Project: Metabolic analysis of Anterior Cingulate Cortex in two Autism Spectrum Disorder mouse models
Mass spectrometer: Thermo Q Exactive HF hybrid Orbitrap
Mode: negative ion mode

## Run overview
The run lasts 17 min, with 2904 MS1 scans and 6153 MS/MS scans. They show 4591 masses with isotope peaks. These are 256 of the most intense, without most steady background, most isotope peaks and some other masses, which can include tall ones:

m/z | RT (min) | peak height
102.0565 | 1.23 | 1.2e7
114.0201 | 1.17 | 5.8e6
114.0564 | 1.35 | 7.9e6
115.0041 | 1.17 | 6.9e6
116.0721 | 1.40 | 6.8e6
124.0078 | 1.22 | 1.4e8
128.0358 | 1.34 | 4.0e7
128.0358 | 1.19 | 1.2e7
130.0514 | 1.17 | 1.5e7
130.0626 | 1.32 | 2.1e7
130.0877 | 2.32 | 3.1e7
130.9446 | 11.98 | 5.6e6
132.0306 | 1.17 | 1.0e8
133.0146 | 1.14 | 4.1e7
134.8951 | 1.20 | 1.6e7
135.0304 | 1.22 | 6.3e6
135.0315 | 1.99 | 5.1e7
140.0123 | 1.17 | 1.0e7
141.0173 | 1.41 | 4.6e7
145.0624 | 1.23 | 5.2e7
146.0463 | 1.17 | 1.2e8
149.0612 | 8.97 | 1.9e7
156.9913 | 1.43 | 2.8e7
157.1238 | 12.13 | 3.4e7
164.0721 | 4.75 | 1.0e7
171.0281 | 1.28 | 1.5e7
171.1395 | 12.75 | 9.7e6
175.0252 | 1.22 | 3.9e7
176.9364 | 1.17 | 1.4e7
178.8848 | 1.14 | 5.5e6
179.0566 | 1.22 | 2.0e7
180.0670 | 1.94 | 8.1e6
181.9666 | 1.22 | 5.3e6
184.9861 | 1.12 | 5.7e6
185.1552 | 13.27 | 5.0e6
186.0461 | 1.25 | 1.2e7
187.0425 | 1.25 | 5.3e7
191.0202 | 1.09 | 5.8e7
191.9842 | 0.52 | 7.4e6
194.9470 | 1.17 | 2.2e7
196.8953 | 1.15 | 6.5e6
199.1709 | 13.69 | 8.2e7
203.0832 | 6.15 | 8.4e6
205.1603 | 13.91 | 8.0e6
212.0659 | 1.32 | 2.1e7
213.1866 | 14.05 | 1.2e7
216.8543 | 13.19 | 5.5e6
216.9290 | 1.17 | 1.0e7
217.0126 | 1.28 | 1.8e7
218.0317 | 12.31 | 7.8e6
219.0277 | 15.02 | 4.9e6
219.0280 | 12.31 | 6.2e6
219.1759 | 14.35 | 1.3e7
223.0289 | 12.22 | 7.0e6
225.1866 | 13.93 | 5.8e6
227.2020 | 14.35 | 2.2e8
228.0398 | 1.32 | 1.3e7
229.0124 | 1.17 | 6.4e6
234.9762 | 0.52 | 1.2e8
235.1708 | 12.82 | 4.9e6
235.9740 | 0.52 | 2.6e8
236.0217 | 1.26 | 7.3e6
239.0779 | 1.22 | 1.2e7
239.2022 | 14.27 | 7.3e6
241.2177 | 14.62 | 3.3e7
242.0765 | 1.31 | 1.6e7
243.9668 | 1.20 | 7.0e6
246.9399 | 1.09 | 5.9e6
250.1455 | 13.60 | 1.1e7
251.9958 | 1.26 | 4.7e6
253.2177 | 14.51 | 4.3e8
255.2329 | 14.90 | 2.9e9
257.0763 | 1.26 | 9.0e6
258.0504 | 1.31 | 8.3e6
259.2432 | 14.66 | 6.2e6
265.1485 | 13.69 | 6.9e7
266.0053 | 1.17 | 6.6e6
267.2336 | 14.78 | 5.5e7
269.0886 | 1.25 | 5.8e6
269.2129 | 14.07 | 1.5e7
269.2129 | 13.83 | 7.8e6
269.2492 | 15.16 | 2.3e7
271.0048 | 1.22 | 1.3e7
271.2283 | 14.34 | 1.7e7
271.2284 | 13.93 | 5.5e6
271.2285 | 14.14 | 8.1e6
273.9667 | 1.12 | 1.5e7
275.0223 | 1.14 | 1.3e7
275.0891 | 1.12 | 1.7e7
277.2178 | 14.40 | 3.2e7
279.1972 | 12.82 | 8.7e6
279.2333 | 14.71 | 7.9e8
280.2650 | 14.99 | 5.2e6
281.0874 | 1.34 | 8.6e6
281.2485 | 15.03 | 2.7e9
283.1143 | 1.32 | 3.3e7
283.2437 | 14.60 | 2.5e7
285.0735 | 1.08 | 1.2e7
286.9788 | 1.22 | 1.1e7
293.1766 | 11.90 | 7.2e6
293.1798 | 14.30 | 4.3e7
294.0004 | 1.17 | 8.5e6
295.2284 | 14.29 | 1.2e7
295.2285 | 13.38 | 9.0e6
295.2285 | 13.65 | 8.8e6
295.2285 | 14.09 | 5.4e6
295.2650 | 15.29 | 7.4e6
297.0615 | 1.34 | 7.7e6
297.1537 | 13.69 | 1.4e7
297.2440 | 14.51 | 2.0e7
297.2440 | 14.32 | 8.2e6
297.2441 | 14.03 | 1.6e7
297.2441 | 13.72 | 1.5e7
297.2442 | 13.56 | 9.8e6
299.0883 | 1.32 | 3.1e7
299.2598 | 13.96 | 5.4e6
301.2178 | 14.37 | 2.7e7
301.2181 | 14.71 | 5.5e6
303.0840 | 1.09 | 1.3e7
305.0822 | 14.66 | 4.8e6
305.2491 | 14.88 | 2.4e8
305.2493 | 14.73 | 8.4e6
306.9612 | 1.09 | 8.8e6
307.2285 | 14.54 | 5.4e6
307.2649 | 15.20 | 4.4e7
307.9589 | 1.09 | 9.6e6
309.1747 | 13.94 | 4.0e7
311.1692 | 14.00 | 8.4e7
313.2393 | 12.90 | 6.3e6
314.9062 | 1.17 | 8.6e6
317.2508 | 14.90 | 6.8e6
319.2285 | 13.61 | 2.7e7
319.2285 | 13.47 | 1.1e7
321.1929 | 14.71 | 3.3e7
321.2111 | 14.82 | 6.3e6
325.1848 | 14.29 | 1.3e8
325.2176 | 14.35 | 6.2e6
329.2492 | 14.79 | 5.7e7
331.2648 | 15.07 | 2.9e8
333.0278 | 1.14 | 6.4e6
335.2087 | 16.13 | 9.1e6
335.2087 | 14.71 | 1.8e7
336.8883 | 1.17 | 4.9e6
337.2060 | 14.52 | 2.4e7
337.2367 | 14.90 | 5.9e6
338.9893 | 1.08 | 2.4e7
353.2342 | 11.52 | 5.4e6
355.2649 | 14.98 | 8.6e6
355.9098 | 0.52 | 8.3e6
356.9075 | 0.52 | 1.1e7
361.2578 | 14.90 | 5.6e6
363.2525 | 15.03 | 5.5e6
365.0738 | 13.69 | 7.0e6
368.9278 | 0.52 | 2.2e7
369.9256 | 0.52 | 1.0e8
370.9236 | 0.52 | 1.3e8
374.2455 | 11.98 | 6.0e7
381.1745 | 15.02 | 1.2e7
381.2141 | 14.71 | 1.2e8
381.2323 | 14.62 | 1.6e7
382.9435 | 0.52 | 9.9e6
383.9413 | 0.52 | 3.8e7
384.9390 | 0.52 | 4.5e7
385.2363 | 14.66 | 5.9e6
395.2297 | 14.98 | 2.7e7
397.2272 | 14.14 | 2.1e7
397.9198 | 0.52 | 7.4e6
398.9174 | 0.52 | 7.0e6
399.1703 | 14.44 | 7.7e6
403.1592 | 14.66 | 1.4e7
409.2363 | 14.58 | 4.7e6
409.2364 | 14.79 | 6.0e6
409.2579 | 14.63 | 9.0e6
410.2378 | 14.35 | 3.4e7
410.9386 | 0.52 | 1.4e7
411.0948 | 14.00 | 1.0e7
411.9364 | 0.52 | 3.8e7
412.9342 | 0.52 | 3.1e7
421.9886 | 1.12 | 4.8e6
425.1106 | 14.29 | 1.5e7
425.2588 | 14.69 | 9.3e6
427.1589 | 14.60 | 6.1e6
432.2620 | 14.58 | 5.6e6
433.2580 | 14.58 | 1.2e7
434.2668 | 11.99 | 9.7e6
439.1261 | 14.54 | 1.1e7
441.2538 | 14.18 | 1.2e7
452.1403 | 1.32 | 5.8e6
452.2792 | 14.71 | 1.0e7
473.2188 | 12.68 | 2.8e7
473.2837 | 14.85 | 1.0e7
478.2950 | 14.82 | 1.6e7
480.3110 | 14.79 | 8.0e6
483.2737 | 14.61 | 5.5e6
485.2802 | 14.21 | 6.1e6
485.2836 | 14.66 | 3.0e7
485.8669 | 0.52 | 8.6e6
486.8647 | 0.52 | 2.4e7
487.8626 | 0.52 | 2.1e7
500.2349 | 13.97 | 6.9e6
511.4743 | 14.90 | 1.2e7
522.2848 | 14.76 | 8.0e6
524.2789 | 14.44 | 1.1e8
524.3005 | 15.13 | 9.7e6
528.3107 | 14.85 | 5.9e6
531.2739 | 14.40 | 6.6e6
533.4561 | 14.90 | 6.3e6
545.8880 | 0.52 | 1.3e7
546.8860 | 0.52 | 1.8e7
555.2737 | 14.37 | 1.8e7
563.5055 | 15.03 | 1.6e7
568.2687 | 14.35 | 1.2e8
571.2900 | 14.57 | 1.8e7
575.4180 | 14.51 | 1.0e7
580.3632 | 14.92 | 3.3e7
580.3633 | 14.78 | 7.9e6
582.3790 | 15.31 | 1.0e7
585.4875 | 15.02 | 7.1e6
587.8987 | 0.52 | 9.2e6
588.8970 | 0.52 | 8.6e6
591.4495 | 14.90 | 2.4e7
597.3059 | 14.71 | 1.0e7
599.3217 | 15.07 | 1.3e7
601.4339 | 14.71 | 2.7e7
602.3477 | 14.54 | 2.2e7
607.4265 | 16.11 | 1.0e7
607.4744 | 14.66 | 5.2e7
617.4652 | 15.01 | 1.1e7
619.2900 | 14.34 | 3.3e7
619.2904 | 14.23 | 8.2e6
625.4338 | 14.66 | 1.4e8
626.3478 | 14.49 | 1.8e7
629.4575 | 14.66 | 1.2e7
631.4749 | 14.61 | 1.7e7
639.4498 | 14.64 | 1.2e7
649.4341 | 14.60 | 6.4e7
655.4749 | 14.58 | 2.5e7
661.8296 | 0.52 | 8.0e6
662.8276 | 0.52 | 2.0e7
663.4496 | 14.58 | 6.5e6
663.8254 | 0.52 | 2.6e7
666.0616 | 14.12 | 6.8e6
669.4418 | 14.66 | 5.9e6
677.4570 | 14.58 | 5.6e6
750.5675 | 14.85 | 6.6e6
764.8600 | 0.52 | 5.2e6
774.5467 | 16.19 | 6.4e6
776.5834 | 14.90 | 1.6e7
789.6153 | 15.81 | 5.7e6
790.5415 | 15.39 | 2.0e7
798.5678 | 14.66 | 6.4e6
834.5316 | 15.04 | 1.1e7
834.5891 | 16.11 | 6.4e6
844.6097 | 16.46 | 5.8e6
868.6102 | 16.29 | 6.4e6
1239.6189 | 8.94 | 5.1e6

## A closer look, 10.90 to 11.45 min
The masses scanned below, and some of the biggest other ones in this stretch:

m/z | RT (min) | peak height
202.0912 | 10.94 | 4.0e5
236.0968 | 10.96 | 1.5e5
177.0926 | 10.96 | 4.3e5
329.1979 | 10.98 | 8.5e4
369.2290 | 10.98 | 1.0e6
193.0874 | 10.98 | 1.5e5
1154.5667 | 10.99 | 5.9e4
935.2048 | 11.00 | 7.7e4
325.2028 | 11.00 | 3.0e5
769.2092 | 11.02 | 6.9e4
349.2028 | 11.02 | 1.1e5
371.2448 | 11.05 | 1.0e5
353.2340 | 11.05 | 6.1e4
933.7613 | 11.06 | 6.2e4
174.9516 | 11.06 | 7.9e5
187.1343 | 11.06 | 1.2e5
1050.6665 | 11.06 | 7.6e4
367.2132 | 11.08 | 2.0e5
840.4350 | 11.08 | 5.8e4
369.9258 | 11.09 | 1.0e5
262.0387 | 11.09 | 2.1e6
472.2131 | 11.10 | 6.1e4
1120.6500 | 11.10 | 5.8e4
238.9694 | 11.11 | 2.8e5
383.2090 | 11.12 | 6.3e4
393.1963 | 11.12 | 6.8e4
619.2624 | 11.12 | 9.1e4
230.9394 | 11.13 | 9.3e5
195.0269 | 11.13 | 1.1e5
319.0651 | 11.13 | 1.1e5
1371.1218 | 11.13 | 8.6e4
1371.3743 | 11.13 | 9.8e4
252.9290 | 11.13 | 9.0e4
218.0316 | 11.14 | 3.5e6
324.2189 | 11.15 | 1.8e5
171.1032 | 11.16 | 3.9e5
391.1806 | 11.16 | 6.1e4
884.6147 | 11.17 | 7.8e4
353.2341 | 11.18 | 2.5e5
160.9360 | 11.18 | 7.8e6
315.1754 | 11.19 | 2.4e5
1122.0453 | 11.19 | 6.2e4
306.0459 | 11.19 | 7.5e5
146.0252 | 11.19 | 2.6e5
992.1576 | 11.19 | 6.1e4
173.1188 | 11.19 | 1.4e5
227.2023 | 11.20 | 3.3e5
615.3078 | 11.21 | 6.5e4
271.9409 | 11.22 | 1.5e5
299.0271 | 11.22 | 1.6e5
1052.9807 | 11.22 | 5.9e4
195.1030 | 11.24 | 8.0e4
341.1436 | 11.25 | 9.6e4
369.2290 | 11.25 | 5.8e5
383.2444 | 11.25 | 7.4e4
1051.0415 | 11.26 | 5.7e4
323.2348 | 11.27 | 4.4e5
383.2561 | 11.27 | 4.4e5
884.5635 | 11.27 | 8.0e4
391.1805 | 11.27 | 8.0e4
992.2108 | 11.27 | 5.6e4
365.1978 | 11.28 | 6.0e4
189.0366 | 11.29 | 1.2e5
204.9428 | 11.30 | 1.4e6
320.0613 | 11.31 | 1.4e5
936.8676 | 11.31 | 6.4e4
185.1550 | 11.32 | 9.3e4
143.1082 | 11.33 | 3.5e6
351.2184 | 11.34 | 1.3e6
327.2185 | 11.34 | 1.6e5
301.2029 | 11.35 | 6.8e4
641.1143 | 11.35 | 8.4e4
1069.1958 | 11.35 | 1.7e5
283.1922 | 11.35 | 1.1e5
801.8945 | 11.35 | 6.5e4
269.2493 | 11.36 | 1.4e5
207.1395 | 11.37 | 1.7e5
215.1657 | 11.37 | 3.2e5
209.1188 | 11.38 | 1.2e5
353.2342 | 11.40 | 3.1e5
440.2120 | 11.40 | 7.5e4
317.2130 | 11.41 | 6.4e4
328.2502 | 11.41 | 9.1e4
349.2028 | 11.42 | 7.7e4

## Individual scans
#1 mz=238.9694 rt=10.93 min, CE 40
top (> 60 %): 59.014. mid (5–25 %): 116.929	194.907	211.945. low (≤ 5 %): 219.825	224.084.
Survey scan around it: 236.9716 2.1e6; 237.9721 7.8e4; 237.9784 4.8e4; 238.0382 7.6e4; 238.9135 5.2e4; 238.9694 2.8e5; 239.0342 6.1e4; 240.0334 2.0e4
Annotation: Tentative formulas, best first: C6H7O6S2- 0.25. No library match.

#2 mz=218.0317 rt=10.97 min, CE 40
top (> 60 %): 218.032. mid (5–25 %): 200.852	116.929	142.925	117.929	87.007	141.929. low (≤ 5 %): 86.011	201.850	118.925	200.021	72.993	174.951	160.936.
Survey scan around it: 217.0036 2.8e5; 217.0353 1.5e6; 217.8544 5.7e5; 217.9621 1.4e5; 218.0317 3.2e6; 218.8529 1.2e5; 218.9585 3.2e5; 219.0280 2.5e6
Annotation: Likely inorganic or metal-containing ion.

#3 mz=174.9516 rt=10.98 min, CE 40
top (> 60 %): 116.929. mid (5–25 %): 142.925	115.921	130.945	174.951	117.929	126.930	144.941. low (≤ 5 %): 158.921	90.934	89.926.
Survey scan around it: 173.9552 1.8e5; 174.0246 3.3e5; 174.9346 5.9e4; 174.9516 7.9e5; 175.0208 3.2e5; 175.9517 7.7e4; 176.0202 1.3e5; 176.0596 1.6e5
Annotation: Likely inorganic or metal-containing ion.

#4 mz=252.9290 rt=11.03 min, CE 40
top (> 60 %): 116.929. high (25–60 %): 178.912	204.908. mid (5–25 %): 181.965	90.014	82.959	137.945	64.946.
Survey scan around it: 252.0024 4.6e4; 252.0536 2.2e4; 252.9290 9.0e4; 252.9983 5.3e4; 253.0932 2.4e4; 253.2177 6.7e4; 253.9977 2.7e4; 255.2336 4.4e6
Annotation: Likely inorganic or metal-containing ion. The spectrum may be mixed.

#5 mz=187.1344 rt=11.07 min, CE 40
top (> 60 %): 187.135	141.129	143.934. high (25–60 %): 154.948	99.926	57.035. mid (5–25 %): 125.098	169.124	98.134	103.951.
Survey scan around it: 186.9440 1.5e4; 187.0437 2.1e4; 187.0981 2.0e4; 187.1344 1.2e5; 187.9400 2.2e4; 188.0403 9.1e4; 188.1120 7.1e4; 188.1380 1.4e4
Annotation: Ion formula C10H19O3-; adduct and structure open.

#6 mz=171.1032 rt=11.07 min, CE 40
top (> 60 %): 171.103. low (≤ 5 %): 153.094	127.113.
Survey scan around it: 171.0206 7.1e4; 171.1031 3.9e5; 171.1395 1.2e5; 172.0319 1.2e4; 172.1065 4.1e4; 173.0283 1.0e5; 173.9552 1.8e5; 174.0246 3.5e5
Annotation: Ion formula C9H15O3-; adduct and structure open. This scan alone may not settle the call.

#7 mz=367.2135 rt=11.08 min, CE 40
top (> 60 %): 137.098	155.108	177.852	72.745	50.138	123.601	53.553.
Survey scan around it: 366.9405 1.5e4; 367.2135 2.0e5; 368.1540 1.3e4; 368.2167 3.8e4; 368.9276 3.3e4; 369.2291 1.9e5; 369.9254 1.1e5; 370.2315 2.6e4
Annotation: Ion formula C20H31O6-; adduct and structure open. Some main peaks are unassigned, so the spectrum may be mixed.

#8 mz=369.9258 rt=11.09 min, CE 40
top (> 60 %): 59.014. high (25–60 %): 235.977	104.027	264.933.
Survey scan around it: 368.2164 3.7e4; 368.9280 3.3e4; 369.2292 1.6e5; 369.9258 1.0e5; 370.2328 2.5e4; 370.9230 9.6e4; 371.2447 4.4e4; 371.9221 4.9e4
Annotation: Likely inorganic or metal-containing ion. This scan alone may not settle the call. The spectrum may be mixed.

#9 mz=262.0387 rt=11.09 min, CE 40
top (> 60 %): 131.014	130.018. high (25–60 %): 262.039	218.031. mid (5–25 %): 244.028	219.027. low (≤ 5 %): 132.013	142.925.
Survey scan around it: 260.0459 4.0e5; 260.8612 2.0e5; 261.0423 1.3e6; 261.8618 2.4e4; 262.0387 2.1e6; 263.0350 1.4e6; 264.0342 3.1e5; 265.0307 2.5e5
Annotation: Likely metal adduct ion.

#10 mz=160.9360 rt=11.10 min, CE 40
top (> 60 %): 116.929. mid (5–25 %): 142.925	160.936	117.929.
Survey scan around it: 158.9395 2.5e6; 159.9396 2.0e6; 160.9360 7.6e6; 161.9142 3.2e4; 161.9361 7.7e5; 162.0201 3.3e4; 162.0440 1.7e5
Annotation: Likely inorganic or metal-containing ion.

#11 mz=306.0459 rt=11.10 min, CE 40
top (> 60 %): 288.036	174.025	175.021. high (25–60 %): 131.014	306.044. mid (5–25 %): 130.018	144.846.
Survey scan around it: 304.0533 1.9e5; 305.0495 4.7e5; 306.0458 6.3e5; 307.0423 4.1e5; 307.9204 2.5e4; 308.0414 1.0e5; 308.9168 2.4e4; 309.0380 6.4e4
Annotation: Mass differences fit H2O to 288.036. Tentative formulas, best first: C14H10ClFN3O2- 0.41. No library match.

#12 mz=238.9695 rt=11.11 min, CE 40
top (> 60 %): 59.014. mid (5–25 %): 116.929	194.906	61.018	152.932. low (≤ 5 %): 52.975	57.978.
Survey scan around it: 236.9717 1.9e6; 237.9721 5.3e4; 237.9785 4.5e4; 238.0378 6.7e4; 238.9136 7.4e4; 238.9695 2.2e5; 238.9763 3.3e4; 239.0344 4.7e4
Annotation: Tentative formulas, best first: C6H7O6S2- 0.40. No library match.

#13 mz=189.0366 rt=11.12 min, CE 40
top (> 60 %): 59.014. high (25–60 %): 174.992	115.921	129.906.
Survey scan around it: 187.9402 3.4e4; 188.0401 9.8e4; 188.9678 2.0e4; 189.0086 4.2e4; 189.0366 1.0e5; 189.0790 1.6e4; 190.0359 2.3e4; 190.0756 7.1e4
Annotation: Likely inorganic or metal-containing ion. This scan alone may not settle the call.

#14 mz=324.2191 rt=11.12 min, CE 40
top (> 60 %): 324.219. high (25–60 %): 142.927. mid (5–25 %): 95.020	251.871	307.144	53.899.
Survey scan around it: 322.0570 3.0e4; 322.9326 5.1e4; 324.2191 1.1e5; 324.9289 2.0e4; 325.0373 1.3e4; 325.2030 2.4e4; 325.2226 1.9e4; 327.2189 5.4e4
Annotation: Best ion formula, uncertain: C18H30NO4-. Some main peaks are unassigned, so the spectrum may be mixed.

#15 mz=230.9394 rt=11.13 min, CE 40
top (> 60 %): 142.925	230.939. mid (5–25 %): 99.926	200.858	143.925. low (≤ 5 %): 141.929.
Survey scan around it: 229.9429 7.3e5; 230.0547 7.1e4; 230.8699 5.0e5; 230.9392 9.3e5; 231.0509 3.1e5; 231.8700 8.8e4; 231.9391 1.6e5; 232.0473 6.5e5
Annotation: Likely inorganic or metal-containing ion.

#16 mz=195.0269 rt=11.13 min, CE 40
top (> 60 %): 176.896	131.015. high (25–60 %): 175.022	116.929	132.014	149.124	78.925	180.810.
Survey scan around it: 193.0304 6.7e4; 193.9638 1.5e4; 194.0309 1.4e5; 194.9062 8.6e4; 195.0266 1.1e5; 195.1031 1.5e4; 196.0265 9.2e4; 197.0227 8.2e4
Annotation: Likely inorganic or metal-containing ion. This scan alone may not settle the call.

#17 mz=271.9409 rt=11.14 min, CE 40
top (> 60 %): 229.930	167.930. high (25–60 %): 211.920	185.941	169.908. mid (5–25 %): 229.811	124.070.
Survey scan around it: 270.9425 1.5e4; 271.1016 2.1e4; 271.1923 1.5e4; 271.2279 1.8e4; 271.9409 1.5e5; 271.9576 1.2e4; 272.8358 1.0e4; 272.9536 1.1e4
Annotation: Likely inorganic or metal-containing ion.

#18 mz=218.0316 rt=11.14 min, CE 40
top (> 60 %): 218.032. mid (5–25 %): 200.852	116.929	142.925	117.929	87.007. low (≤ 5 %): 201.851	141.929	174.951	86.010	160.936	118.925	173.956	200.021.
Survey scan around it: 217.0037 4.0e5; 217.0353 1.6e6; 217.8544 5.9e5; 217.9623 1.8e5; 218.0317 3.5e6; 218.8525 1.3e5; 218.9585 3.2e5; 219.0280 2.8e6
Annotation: Likely inorganic or metal-containing ion.

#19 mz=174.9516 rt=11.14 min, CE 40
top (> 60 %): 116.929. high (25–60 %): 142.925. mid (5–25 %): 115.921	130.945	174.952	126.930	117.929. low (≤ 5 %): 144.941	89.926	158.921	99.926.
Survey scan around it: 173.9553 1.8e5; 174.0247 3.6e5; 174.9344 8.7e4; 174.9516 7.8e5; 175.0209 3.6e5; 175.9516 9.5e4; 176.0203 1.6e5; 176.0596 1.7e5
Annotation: Likely inorganic or metal-containing ion.

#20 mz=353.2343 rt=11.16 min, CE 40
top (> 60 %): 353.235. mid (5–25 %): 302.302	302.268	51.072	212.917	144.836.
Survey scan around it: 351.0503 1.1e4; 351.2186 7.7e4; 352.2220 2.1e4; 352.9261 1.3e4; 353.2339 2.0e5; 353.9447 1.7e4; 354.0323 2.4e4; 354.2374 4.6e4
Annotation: Best ion formula, uncertain: C20H33O5-.

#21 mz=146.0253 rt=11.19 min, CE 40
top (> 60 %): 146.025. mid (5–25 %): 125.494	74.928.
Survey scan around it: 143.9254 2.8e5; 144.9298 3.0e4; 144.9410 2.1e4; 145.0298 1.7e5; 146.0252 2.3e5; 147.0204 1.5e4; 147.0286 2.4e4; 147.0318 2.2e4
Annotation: Best ion formula, uncertain: C8H4NO2-. This scan alone may not settle the call.

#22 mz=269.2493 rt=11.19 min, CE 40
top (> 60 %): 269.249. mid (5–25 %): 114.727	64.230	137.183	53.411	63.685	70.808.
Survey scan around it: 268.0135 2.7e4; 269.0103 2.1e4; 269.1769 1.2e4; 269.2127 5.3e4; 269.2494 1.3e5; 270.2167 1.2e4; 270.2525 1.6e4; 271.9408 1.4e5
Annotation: Best ion formula, uncertain: C17H33O2-. This scan alone may not settle the call.

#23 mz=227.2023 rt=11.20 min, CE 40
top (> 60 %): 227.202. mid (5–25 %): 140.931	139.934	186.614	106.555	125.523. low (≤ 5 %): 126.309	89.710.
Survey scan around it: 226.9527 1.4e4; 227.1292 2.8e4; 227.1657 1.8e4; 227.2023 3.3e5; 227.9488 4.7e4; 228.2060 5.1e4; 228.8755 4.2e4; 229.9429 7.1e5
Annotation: Ion formula C14H27O2-; adduct and structure open.

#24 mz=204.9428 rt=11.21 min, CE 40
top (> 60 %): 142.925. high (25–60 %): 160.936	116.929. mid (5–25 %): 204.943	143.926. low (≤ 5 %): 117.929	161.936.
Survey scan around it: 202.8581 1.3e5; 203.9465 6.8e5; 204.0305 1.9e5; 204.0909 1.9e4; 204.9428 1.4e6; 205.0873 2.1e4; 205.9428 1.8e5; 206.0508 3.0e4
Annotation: Likely inorganic or metal-containing ion.

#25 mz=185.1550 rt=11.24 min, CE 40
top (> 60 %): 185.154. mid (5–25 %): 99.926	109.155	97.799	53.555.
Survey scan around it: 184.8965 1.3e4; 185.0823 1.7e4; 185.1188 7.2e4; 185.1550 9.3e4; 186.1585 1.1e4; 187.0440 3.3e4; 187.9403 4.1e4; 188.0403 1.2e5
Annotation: Ion formula C11H21O2-; adduct and structure open. This scan alone may not settle the call. The spectrum may be mixed.

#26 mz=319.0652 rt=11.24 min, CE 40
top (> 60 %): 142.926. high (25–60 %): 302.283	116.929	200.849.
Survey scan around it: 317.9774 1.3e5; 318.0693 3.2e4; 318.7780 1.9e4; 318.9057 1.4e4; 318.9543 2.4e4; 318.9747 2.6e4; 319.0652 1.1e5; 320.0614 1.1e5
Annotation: Likely inorganic or metal-containing ion.

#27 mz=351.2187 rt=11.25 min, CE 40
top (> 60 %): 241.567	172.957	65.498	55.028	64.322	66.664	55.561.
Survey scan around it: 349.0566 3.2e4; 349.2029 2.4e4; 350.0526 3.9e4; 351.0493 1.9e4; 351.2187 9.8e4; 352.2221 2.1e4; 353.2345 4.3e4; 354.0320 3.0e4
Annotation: Ion formula C20H31O5-; adduct and structure open. This scan alone may not settle the call. Some main peaks are unassigned, so the spectrum may be mixed.

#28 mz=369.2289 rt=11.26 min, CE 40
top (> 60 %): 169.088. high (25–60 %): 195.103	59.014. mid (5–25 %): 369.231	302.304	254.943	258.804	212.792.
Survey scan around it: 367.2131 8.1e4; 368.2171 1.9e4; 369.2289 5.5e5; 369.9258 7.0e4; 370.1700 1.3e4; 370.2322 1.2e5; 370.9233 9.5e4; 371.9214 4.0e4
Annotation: Tentatively TXB2, CCCCCC(O)C=CC1OC(O)CC(O)C1CC=CCCCC(=O)O (C20H34O6, [M-H]-).
Possible structures for C20H34O6 [M-H]- (probability):
  TXB2, CCCCCC(O)C=CC1OC(O)CC(O)C1CC=CCCCC(=O)O, p=0.54
  CCCCCC(O)C1CC(O)C(C=CC(O)CC=CCCCC(=O)O)O1, p=0.04
  other, p=0.42
Fragment ions:
  m/z 59.014 C2H3O2-
  m/z 169.088 C9H13O3-
  m/z 195.103 C11H15O3- loss of C9H18O3
  m/z 369.231 C20H33O6- (precursor)

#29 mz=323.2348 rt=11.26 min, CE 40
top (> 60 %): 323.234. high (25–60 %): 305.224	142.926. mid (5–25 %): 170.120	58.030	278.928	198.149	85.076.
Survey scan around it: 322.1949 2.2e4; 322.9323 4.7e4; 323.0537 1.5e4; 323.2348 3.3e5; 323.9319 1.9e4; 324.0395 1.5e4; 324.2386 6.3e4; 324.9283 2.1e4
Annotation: Mass differences fit H2O to 305.224. No formula scored well. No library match.

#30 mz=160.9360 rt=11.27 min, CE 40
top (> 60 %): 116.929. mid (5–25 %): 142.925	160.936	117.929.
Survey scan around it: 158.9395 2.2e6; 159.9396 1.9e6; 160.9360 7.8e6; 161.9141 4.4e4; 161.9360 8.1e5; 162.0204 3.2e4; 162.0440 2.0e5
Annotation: Likely inorganic or metal-containing ion.

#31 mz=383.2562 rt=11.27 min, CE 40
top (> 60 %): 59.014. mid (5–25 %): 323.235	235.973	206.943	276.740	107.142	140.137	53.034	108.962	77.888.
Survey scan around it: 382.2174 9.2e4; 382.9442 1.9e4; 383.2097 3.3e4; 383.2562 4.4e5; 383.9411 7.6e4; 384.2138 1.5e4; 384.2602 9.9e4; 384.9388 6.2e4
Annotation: Mass differences fit C2H4O2 to 323.235. Tentative formulas, best first: C20H35N2O5- 0.49. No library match.

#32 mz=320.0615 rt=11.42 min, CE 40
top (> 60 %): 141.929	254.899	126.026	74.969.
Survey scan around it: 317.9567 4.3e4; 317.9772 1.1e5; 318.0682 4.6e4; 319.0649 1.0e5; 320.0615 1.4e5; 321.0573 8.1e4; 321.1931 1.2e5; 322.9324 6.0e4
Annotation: Likely inorganic or metal-containing ion.

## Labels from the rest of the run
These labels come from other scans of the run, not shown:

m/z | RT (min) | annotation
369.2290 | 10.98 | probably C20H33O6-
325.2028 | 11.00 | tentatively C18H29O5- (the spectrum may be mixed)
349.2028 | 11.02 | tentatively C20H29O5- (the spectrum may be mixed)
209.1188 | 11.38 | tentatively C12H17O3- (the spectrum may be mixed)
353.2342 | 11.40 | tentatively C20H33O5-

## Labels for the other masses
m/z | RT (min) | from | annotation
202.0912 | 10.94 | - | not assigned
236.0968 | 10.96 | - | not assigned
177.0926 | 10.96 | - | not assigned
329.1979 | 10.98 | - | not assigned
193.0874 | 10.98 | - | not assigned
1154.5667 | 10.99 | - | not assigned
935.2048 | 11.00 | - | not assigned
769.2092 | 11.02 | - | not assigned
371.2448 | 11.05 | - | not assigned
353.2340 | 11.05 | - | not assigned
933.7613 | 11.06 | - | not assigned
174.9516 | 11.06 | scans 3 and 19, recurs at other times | probably an inorganic or metal-containing ion (perhaps background, or a peak's tail)
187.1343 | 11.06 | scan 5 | probably C10H19O3-
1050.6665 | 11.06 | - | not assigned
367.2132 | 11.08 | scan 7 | probably C20H31O6- (the spectrum may be mixed)
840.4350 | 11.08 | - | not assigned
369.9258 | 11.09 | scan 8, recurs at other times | probably an inorganic or metal-containing ion (perhaps background, or a peak's tail)
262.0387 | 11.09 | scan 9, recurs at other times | probably a metal adduct ion (perhaps background, or a peak's tail)
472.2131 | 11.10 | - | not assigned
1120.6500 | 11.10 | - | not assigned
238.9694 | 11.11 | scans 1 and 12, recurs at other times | not assigned (perhaps background, or a peak's tail)
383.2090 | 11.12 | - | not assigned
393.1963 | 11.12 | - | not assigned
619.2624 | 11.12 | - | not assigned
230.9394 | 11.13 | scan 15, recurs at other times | probably an inorganic or metal-containing ion (perhaps background, or a peak's tail)
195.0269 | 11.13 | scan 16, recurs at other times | probably an inorganic or metal-containing ion (perhaps background, or a peak's tail)
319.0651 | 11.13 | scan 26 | probably an inorganic or metal-containing ion
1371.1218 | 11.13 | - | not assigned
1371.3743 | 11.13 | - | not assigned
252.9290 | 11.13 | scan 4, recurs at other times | probably an inorganic or metal-containing ion (perhaps background, or a peak's tail)
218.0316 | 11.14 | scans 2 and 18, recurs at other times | probably an inorganic or metal-containing ion (perhaps background, or a peak's tail)
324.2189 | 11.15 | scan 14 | tentatively C18H30NO4- (the spectrum may be mixed)
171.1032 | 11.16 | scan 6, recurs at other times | probably C9H15O3- (perhaps background, or a peak's tail)
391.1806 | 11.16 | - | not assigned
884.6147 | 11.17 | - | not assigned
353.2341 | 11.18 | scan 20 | tentatively C20H33O5-
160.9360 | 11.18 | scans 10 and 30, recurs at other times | probably an inorganic or metal-containing ion (perhaps background, or a peak's tail)
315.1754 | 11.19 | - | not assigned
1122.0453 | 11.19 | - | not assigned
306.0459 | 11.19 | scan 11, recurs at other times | not assigned (perhaps background, or a peak's tail)
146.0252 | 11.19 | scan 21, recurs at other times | tentatively C8H4NO2- (perhaps background, or a peak's tail)
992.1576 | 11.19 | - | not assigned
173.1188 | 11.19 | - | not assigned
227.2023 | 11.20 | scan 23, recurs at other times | probably C14H27O2- (perhaps background, or a peak's tail)
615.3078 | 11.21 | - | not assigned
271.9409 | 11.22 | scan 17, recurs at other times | probably an inorganic or metal-containing ion (perhaps background, or a peak's tail)
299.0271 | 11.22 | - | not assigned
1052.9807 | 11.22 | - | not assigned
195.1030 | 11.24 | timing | probably an in-source fragment of the molecule that gives 369.2290 (tentatively TXB2)
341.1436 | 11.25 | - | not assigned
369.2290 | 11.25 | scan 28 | tentatively TXB2, C20H34O6 [M-H]-
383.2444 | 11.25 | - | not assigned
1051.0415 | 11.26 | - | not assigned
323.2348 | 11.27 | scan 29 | not assigned
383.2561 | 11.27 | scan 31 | not assigned
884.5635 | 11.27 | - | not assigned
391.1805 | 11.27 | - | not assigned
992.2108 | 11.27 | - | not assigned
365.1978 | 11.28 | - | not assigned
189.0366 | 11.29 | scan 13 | probably an inorganic or metal-containing ion
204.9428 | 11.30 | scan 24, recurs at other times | probably an inorganic or metal-containing ion (perhaps background, or a peak's tail)
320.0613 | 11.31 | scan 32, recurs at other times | probably an inorganic or metal-containing ion (perhaps background, or a peak's tail)
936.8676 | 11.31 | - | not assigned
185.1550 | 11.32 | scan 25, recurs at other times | probably C11H21O2- (the spectrum may be mixed) (perhaps background, or a peak's tail)
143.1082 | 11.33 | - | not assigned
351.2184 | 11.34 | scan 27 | probably C20H31O5- (the spectrum may be mixed)
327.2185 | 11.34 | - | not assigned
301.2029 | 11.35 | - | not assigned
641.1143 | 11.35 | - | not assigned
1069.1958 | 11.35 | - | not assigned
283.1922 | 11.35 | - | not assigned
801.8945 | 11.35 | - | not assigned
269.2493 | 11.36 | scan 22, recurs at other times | tentatively C17H33O2- (perhaps background, or a peak's tail)
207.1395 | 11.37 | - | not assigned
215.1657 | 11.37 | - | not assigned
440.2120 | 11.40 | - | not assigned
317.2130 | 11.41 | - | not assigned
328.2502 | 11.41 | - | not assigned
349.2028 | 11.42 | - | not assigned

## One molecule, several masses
- At 11.25 min, 2 masses probably come from one molecule, tentatively TXB2 (C20H34O6): 369.2290 [M-H]- and 195.1030 fragment.